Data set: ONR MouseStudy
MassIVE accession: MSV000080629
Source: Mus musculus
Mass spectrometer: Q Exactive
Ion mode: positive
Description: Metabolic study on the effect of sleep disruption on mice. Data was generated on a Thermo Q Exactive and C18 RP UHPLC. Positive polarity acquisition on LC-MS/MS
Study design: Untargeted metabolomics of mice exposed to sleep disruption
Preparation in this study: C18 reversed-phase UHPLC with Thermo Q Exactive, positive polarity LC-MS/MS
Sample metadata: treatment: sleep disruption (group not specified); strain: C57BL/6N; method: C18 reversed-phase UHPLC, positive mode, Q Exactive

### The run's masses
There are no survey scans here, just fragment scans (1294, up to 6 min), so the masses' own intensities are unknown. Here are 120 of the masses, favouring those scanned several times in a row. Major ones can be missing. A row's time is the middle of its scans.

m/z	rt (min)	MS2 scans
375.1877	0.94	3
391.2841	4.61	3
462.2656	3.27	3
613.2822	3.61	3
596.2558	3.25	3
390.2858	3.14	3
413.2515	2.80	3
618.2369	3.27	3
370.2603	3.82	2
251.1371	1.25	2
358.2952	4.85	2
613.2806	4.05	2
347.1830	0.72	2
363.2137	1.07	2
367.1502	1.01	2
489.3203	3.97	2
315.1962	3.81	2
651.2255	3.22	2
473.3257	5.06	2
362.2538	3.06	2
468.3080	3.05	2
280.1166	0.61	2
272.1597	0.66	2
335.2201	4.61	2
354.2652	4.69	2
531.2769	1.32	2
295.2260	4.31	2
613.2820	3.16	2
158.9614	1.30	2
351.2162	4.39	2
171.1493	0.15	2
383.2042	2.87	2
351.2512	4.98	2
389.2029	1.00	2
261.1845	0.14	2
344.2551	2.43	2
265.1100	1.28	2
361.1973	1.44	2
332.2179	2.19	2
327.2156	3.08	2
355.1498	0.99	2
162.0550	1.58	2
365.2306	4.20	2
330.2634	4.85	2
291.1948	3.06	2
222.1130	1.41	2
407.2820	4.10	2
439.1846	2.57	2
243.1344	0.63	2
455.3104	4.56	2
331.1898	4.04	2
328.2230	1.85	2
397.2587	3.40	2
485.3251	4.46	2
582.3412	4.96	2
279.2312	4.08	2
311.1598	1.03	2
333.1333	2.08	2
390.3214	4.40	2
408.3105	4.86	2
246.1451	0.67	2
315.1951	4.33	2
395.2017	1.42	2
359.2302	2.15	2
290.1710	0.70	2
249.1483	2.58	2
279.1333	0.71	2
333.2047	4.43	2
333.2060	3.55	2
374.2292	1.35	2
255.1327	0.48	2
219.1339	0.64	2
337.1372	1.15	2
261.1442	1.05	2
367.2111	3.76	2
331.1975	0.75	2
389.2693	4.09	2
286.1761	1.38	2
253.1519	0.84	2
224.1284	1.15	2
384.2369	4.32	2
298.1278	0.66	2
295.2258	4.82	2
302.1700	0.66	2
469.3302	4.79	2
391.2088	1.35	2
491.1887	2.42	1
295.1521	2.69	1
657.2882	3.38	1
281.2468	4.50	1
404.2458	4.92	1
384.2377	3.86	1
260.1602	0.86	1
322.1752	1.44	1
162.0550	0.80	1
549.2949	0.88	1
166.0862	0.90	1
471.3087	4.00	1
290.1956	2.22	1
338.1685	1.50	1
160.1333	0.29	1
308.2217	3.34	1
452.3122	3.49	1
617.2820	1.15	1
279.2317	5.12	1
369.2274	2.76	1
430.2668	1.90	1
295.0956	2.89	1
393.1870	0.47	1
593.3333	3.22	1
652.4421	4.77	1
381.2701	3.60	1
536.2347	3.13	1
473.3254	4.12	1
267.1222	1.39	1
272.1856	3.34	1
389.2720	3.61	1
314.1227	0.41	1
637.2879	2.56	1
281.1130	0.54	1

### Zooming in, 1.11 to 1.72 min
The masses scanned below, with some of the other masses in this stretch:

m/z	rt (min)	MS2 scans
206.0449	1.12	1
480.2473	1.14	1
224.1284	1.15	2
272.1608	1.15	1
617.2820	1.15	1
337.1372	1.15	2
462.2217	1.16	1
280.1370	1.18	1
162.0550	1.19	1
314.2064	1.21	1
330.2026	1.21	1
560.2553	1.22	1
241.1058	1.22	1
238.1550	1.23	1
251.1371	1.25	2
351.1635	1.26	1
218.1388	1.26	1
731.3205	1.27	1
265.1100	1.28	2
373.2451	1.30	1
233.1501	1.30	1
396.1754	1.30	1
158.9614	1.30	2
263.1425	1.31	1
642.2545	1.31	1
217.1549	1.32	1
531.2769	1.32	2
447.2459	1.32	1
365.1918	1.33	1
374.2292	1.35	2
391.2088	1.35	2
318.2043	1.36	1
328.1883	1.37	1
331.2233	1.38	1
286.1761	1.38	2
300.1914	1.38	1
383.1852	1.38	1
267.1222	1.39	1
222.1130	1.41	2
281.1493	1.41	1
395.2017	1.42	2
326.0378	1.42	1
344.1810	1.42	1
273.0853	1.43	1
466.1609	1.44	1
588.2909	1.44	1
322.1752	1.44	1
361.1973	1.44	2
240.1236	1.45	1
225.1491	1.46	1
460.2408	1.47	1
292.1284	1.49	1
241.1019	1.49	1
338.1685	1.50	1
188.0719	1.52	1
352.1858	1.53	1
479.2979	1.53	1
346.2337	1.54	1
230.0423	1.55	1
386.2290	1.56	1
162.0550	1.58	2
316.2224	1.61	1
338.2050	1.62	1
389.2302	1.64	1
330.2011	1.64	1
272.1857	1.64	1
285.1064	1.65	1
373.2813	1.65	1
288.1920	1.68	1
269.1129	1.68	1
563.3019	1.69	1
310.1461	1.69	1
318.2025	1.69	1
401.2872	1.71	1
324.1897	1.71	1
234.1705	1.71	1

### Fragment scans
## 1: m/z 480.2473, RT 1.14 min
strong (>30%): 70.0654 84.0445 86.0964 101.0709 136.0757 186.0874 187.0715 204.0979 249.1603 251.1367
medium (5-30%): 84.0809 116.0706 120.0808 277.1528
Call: Low-mass fragments fit 101.0709 C4H9N2O+, 86.0964 C5H12N+, 84.0809 C5H10N+, 84.0445 C4H6NO+, 70.0654 C4H8N+. Often a marker: 86.0964 (leucine or isoleucine immonium), 84.0809 (lysine or pipecolate immonium), 84.0445 (glutamate or glutamine fragment); isomers are possible.

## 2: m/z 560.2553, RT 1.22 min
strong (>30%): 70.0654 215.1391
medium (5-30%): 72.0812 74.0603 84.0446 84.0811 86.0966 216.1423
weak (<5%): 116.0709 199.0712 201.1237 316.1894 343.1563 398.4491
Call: Low-mass fragments fit 86.0966 C5H12N+, 84.0811 C5H10N+, 84.0446 C4H6NO+, 72.0812 C4H10N+, 70.0654 C4H8N+. Often a marker: 86.0966 (leucine or isoleucine immonium), 84.0446 (glutamate or glutamine fragment), 70.0654 (proline immonium); isomers are possible.

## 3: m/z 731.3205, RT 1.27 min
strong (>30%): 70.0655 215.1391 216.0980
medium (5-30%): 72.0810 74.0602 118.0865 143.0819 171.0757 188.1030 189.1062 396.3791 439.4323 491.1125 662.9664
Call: C29H47N8O14+; most likely C29H46N8O14 as [M+H]+. No structure assigned. Confidence 0.75.

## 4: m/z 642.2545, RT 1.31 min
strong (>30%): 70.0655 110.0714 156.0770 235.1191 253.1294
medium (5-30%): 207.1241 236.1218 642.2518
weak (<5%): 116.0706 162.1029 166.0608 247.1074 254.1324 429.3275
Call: Fragment formulas: 156.0770 C6H10N3O2+, 70.0655 C4H8N+. The ion is C29H36N7O10+. Confidence 0.98. Class: Polypeptides.

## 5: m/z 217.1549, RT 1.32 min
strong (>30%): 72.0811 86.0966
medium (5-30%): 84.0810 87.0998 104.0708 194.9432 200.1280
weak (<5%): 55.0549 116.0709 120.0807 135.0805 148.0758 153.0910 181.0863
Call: Fragment formulas: 104.0708 C4H10NO2+, 86.0966 C5H12N+, 72.0811 C4H10N+. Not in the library, but it fragments like H-Leu-Ile-OH (CCC(C)C(NC(=O)C(N)CC(C)C)C(=O)O) offset by -28.0313 = -C2H4. So [M+H]+ of C10H20N2O3. Treat the relationship as a lead only.

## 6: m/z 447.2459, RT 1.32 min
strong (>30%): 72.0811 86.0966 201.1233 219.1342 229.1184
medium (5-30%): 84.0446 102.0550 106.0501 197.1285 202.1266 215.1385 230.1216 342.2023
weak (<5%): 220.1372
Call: Assigned product ions: 229.1184 C10H17N2O4+, 219.1342 C9H19N2O4+, 201.1233 C9H17N2O3+, 102.0550 C4H8NO2+, 86.0966 C5H12N+, 72.0811 C4H10N+. C19H35N4O8+; most likely C19H34N4O8 as [M+H]+. No structure assigned. Confidence 1.00. Class: Polypeptides.
Possible structures for C19H34N4O8 [M+H]+ (probability): CCC(C)C(NC(=O)C(CCC(=O)O)NC(=O)C(N)C(C)C)C(=O)NC(CO)C(=O)O (in silico), p=16%; none of these, p=84%

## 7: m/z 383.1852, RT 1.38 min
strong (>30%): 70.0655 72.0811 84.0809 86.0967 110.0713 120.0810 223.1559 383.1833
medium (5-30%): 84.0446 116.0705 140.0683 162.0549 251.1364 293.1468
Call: Low-mass fragments fit 120.0810 C8H10N+, 86.0967 C5H12N+, 84.0809 C5H10N+, 72.0811 C4H10N+, 70.0655 C4H8N+. Often a marker: 120.0810 (phenylalanine immonium), 86.0967 (leucine or isoleucine immonium), 84.0809 (lysine or pipecolate immonium); isomers are possible.

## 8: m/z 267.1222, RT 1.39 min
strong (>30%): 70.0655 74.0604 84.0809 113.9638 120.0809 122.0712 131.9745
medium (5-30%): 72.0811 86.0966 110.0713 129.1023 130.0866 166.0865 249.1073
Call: Low-mass fragments fit 120.0809 C8H10N+, 86.0966 C5H12N+, 84.0809 C5H10N+, 74.0604 C3H8NO+, 70.0655 C4H8N+. Often a marker: 120.0809 (phenylalanine immonium), 86.0966 (leucine or isoleucine immonium), 84.0809 (lysine or pipecolate immonium); isomers are possible.

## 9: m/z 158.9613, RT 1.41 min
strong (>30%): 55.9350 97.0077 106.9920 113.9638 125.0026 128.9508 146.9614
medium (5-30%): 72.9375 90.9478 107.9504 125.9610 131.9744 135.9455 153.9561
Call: Likely salt cluster ion. Confidence 0.80.

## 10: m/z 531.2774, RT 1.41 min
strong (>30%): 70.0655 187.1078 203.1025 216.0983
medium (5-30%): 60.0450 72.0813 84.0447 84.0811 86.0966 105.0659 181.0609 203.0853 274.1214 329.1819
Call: C22H39N6O9+; most likely C22H38N6O9 as [M+H]+. No structure assigned. Confidence 0.92. Class: Polypeptides.

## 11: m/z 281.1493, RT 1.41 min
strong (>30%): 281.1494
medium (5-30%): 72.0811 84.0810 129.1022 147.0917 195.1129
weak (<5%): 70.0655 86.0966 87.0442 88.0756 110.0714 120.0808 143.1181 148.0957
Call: Ion formula probably C14H21N2O4+. Confidence 0.82.

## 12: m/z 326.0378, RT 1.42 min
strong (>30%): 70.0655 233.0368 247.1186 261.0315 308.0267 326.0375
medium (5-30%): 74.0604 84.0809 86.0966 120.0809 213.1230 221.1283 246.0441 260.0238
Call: Ion formula probably C11H12N5O3S2+. Confidence 0.56.
Possible structures for C11H11N5O3S2 [M+H]+ (probability): Urothion, CSc1c(C(O)CO)sc2nc3nc(N)[nH]c(=O)c3nc12, p=39%; none of these, p=61%

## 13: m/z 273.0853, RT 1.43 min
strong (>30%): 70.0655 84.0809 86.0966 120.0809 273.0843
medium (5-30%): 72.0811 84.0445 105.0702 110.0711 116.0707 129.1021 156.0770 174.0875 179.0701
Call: Formula candidates: C14H13N2O4+, score 0.09. Low-mass fragments fit 120.0809 C8H10N+, 86.0966 C5H12N+, 84.0809 C5H10N+, 72.0811 C4H10N+, 70.0655 C4H8N+. Often a marker: 120.0809 (phenylalanine immonium), 86.0966 (leucine or isoleucine immonium), 84.0809 (lysine or pipecolate immonium); isomers are possible.

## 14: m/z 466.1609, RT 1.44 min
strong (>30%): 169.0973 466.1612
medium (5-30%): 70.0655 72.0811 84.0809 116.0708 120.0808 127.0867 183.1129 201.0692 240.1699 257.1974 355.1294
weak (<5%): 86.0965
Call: Formula candidates: C19H29N3NaO7S+, score 0.10. Low-mass fragments fit 120.0808 C8H10N+, 116.0708 C5H10NO2+, 84.0809 C5H10N+, 72.0811 C4H10N+, 70.0655 C4H8N+. Often a marker: 84.0809 (lysine or pipecolate immonium), 70.0655 (proline immonium); isomers are possible.

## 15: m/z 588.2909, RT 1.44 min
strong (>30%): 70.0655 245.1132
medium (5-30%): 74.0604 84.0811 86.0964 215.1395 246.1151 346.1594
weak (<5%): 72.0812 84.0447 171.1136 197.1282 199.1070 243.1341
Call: Assigned product ions: 245.1132 C10H17N2O5+, 70.0655 C4H8N+. C25H42N5O11+; most likely C25H41N5O11 as [M+H]+. No structure assigned. Confidence 0.97. Class: Polypeptides.
Possible structures for C25H41N5O11 [M+H]+ (probability): CCC(C)C(NC(=O)C(N)CCC(=O)O)C(=O)NC(C(=O)N1CCCC1C(=O)NC(CCC(=O)O)C(=O)O)C(C)O (in silico), p=14%; CC(C)CC(NC(=O)C(N)CCC(=O)O)C(=O)NC(C(=O)N1CCCC1C(=O)NC(CCC(=O)O)C(=O)O)C(C)O (in silico), p=4%; none of these, p=82%

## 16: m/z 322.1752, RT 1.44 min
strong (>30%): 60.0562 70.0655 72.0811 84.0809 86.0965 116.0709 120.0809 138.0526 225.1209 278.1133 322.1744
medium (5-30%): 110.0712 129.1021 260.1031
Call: C14H25N3NaO4+; most likely C14H25N3O4 as [M+Na]+. No structure assigned. This scan alone may not settle the call. Confidence 0.81.

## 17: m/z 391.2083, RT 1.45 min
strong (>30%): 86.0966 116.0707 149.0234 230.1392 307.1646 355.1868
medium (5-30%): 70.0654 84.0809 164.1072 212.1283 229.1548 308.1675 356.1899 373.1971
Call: C17H31N2O8+; most likely C17H30N2O8 as [M+H]+. No structure assigned. Confidence 0.85. Class: Carboxylic acids and derivatives. This scan alone may not settle the call.
Possible structures for C17H30N2O8 [M+H]+ (probability): CC(C)CC(NCC(=O)C(O)C(O)C(O)CO)C(=O)N1CCCC1C(=O)O (in silico), p=12%; none of these, p=88%

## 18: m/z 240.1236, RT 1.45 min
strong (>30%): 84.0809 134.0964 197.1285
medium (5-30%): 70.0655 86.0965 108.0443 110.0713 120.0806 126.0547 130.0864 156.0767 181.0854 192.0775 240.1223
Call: The ion is C12H18NO4+. This scan alone may not settle the call. Confidence 0.92.
Possible structures for C12H17NO4 [M+H]+ (probability): CCc1c(O)c(=O)ccn1CCCCC(=O)O (in silico), p=14%; none of these, p=86%

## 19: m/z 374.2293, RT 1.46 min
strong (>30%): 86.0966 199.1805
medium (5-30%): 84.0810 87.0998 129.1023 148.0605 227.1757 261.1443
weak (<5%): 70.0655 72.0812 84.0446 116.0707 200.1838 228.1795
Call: Tentatively Ile-Ile-Glu, CCC(C)C(N)C(=O)NC(C(=O)NC(CCC(=O)O)C(=O)O)C(C)CC or a related isomer (C17H31N3O6, [M+H]+). Confidence 0.51.
Possible structures for C17H31N3O6 [M+H]+ (probability): Ile-Ile-Glu, CCC(C)C(N)C(=O)NC(C(=O)NC(CCC(=O)O)C(=O)O)C(C)CC, p=17%; Leu-Leu-Glu, CC(C)CC(N)C(=O)NC(CC(C)C)C(=O)NC(CCC(=O)O)C(=O)O, p=10%; Ile-Leu-Glu, CCC(C)C(N)C(=O)NC(CC(C)C)C(=O)NC(CCC(=O)O)C(=O)O, p=7%; Leu-Ile-Glu, CCC(C)C(NC(=O)C(N)CC(C)C)C(=O)NC(CCC(=O)O)C(=O)O, p=5%; none of these, p=61%

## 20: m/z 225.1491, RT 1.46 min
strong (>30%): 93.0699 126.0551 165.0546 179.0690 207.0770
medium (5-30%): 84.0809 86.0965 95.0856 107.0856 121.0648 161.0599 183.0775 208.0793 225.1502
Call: Low-mass fragments fit 107.0856 C8H11+, 95.0856 C7H11+, 93.0699 C7H9+, 86.0965 C5H12N+.

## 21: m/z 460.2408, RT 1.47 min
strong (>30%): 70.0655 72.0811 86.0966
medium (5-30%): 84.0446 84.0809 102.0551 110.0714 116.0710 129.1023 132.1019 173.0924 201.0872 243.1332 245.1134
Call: C19H34N5O8+; most likely C19H33N5O8 as [M+H]+. No structure assigned. This scan alone may not settle the call. Confidence 0.81.

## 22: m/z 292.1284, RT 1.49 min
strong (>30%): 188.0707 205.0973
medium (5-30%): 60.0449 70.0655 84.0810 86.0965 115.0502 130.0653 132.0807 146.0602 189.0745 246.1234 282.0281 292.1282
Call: Peaks explained: 205.0973 C11H13N2O2+, 188.0707 C11H10NO2+, 146.0602 C9H8NO+, 84.0810 C5H10N+, 70.0655 C4H8N+, 60.0449 C2H6NO+. Likely NC(CO)C(=O)NC(Cc1c[nH]c2ccccc12)C(=O)O or a close isomer (C14H17N3O4, [M+H]+). Confidence 0.73. Class: Carboxylic acids and derivatives.

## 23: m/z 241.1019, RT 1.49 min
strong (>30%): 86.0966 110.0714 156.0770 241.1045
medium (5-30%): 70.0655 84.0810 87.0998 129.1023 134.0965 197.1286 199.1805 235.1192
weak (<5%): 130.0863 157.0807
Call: Low-mass fragments fit 134.0965 C9H12N+, 86.0966 C5H12N+, 84.0810 C5H10N+, 70.0655 C4H8N+. Often a marker: 86.0966 (leucine or isoleucine immonium), 70.0655 (proline immonium); isomers are possible.

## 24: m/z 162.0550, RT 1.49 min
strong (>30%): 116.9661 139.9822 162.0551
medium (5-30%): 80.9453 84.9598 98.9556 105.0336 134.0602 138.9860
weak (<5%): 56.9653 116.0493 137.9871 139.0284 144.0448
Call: The ion is C9H8NO2+. May be an in-source fragment. Much of the strong signal is not assigned to this ion.

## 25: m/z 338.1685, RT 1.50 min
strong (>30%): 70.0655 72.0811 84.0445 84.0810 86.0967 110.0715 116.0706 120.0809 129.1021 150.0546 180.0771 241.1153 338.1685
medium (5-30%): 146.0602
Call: C16H24N3O5+; most likely C16H23N3O5 as [M+H]+. No structure assigned. This scan alone may not settle the call. Confidence 0.85.
Possible structures for C16H23N3O5 [M+H]+ (probability): Thr-Ala-Phe, CC(NC(=O)C(N)C(C)O)C(=O)NC(Cc1ccccc1)C(=O)O, p=15%; Ala-Thr-Phe, CC(N)C(=O)NC(C(=O)NC(Cc1ccccc1)C(=O)O)C(C)O, p=9%; none of these, p=76%

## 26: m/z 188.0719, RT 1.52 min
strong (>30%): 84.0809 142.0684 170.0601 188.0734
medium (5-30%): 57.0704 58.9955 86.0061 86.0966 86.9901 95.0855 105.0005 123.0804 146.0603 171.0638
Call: The ion is C8H14NO2S+. Confidence 0.90. Class: Carboxylic acids and derivatives. May be an in-source fragment.

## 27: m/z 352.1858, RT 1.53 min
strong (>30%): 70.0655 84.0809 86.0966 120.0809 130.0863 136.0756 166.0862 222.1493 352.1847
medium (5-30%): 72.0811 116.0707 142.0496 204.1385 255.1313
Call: C17H26N3O5+; most likely C17H25N3O5 as [M+H]+. No structure assigned. This scan alone may not settle the call. Confidence 0.85.
Possible structures for C17H25N3O5 [M+H]+ (probability): Gly-Leu-Tyr, CC(C)CC(NC(=O)CN)C(=O)NC(Cc1ccc(O)cc1)C(=O)O, p=6%; Gly-Ile-Tyr, CCC(C)C(NC(=O)CN)C(=O)NC(Cc1ccc(O)cc1)C(=O)O, p=5%; Ile-Gly-Tyr, CCC(C)C(N)C(=O)NCC(=O)NC(Cc1ccc(O)cc1)C(=O)O, p=5%; Leu-Gly-Tyr, CC(C)CC(N)C(=O)NCC(=O)NC(Cc1ccc(O)cc1)C(=O)O, p=4%; none of these, p=80%

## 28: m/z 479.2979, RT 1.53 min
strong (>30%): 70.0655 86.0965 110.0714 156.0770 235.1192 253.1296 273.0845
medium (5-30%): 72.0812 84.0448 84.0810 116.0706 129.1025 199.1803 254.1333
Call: C23H39N6O5+; most likely C23H38N6O5 as [M+H]+. No structure assigned. Confidence 0.95. Class: Polypeptides.
Possible structures for C23H38N6O5 [M+H]+ (probability): CC(C)CC(N)C(=O)NC(CC(C)C)C(=O)N1CCCC1C(=O)NC(Cc1cnc[nH]1)C(=O)O (in silico), p=5%; CCC(C)C(NC(=O)C(N)CC(C)C)C(=O)N1CCCC1C(=O)NC(Cc1cnc[nH]1)C(=O)O (in silico), p=5%; none of these, p=90%

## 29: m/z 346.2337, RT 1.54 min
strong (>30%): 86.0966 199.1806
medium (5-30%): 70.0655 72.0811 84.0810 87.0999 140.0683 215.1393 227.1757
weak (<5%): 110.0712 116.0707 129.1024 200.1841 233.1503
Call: Tentatively Leu-Leu-Thr, CC(C)CC(N)C(=O)NC(CC(C)C)C(=O)NC(C(=O)O)C(C)O or a related isomer (C16H31N3O5, [M+H]+). Confidence 0.51. Class: Polypeptides.

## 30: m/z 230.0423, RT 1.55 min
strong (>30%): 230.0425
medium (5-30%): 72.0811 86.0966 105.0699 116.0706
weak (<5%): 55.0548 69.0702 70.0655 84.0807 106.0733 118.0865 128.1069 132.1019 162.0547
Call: The ion is C10H9NNaO4+. This ion alone may not settle the call.

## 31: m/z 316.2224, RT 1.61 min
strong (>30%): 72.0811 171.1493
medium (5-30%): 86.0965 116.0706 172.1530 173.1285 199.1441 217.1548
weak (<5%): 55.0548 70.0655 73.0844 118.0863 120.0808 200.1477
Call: Likely CC(C)C(N)C(=O)NC(C(=O)NC(C(=O)O)C(C)C)C(C)C or a close isomer (C15H29N3O4, [M+H]+). Confidence 0.71. Class: Polypeptides.

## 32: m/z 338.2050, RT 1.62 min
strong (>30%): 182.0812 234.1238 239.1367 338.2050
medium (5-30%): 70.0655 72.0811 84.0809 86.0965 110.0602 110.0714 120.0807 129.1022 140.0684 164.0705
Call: Elutes with scan 31, and together they fit one molecule, C15H29N3O4, as [M+H]+ there and [M+Na]+ here. The ion is then C15H29N3NaO4+.
Possible structures for C15H29N3O4 [M+Na]+ (probability): CC(C)C(N)C(=O)NC(C(=O)NC(C(=O)O)C(C)C)C(C)C, p=23%; none of these, p=77%

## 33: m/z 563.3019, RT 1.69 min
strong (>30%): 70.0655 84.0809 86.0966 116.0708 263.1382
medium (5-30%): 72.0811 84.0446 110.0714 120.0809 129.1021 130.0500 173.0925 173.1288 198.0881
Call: Low-mass fragments fit 120.0809 C8H10N+, 116.0708 C5H10NO2+, 86.0966 C5H12N+, 84.0809 C5H10N+, 70.0655 C4H8N+. Often a marker: 120.0809 (phenylalanine immonium), 86.0966 (leucine or isoleucine immonium), 84.0809 (lysine or pipecolate immonium); isomers are possible.

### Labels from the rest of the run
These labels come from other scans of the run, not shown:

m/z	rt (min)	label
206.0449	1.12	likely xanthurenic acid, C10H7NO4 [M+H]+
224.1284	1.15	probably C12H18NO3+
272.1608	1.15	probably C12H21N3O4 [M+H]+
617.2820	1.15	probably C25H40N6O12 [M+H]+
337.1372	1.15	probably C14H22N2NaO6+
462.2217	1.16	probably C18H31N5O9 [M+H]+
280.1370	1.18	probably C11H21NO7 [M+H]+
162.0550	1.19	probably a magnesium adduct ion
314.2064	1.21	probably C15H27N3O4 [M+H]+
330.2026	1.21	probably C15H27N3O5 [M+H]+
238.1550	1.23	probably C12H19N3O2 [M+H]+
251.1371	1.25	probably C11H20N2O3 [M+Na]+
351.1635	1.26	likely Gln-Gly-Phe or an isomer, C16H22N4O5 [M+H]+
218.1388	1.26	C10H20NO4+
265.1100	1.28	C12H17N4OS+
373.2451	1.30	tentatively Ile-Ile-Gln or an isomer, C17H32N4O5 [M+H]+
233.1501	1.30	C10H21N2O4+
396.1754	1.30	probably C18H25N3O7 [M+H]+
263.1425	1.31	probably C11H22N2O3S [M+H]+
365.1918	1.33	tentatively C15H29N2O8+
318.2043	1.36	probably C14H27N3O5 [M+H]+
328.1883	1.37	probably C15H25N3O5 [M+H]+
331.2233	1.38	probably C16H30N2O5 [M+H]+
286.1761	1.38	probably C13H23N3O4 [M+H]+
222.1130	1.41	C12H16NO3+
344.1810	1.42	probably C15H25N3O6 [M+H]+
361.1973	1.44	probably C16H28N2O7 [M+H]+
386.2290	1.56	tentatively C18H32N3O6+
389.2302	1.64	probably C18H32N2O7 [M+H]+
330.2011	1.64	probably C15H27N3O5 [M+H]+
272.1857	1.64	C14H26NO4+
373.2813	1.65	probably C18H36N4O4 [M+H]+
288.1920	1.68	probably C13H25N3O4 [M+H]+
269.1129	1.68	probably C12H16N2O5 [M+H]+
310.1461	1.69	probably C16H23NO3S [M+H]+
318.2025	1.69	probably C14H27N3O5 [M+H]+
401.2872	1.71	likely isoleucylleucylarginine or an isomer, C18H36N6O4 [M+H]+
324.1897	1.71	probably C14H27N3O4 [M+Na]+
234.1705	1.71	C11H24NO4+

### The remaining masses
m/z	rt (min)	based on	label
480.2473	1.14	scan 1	unassigned
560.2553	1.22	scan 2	unassigned
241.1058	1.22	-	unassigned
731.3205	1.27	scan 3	probably C29H46N8O14 [M+H]+
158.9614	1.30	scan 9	probably a salt cluster ion
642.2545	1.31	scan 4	C29H36N7O10+
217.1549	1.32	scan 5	probably C10H20N2O3 [M+H]+
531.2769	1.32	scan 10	probably C22H38N6O9 [M+H]+
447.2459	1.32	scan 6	probably C19H34N4O8 [M+H]+
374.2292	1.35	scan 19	tentatively Ile-Ile-Glu or an isomer, C17H31N3O6 [M+H]+
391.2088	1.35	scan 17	probably C17H30N2O8 [M+H]+
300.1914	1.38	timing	probably [M+H]+ of the molecule that gives 322.1752 (C14H25N3O4)
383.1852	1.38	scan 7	unassigned
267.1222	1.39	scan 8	unassigned
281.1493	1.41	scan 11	tentatively C14H21N2O4+
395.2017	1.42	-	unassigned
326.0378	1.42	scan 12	tentatively C11H12N5O3S2+
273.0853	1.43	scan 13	unassigned
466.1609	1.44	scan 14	unassigned
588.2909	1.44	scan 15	probably C25H41N5O11 [M+H]+
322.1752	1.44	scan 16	probably C14H25N3O4 [M+Na]+
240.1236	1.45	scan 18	probably C12H18NO4+
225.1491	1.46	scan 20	unassigned
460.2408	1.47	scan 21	probably C19H33N5O8 [M+H]+
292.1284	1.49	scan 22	likely NC(CO)C(=O)NC(Cc1c[nH]c2ccccc12)C(=O)O or an isomer, C14H17N3O4 [M+H]+
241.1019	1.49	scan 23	unassigned
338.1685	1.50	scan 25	probably C16H23N3O5 [M+H]+
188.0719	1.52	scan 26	C8H14NO2S+
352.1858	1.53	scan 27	probably C17H25N3O5 [M+H]+
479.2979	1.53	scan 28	probably C23H38N6O5 [M+H]+
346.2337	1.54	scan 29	tentatively Leu-Leu-Thr or an isomer, C16H31N3O5 [M+H]+
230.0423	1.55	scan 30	probably C10H9NNaO4+
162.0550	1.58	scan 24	probably C9H8NO2+ (the spectrum may be mixed)
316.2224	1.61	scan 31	likely CC(C)C(N)C(=O)NC(C(=O)NC(C(=O)O)C(C)C)C(C)C or an isomer, C15H29N3O4 [M+H]+
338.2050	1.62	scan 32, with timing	probably [M+Na]+ of the molecule that gives 316.2224 (likely CC(C)C(N)C(=O)NC(C(=O)NC(C(=O)O)C(C)C)C(C)C or an isomer)
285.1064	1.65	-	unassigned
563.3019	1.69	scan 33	unassigned

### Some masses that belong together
- At 1.44 min, 2 masses probably come from one molecule, C14H25N3O4: 322.1752 [M+Na]+ and 300.1914 [M+H]+.
- At 1.61 min, 2 masses probably come from one molecule, likely CC(C)C(N)C(=O)NC(C(=O)NC(C(=O)O)C(C)C)C(C)C or an isomer (C15H29N3O4): 316.2224 [M+H]+ and 338.2050 [M+Na]+.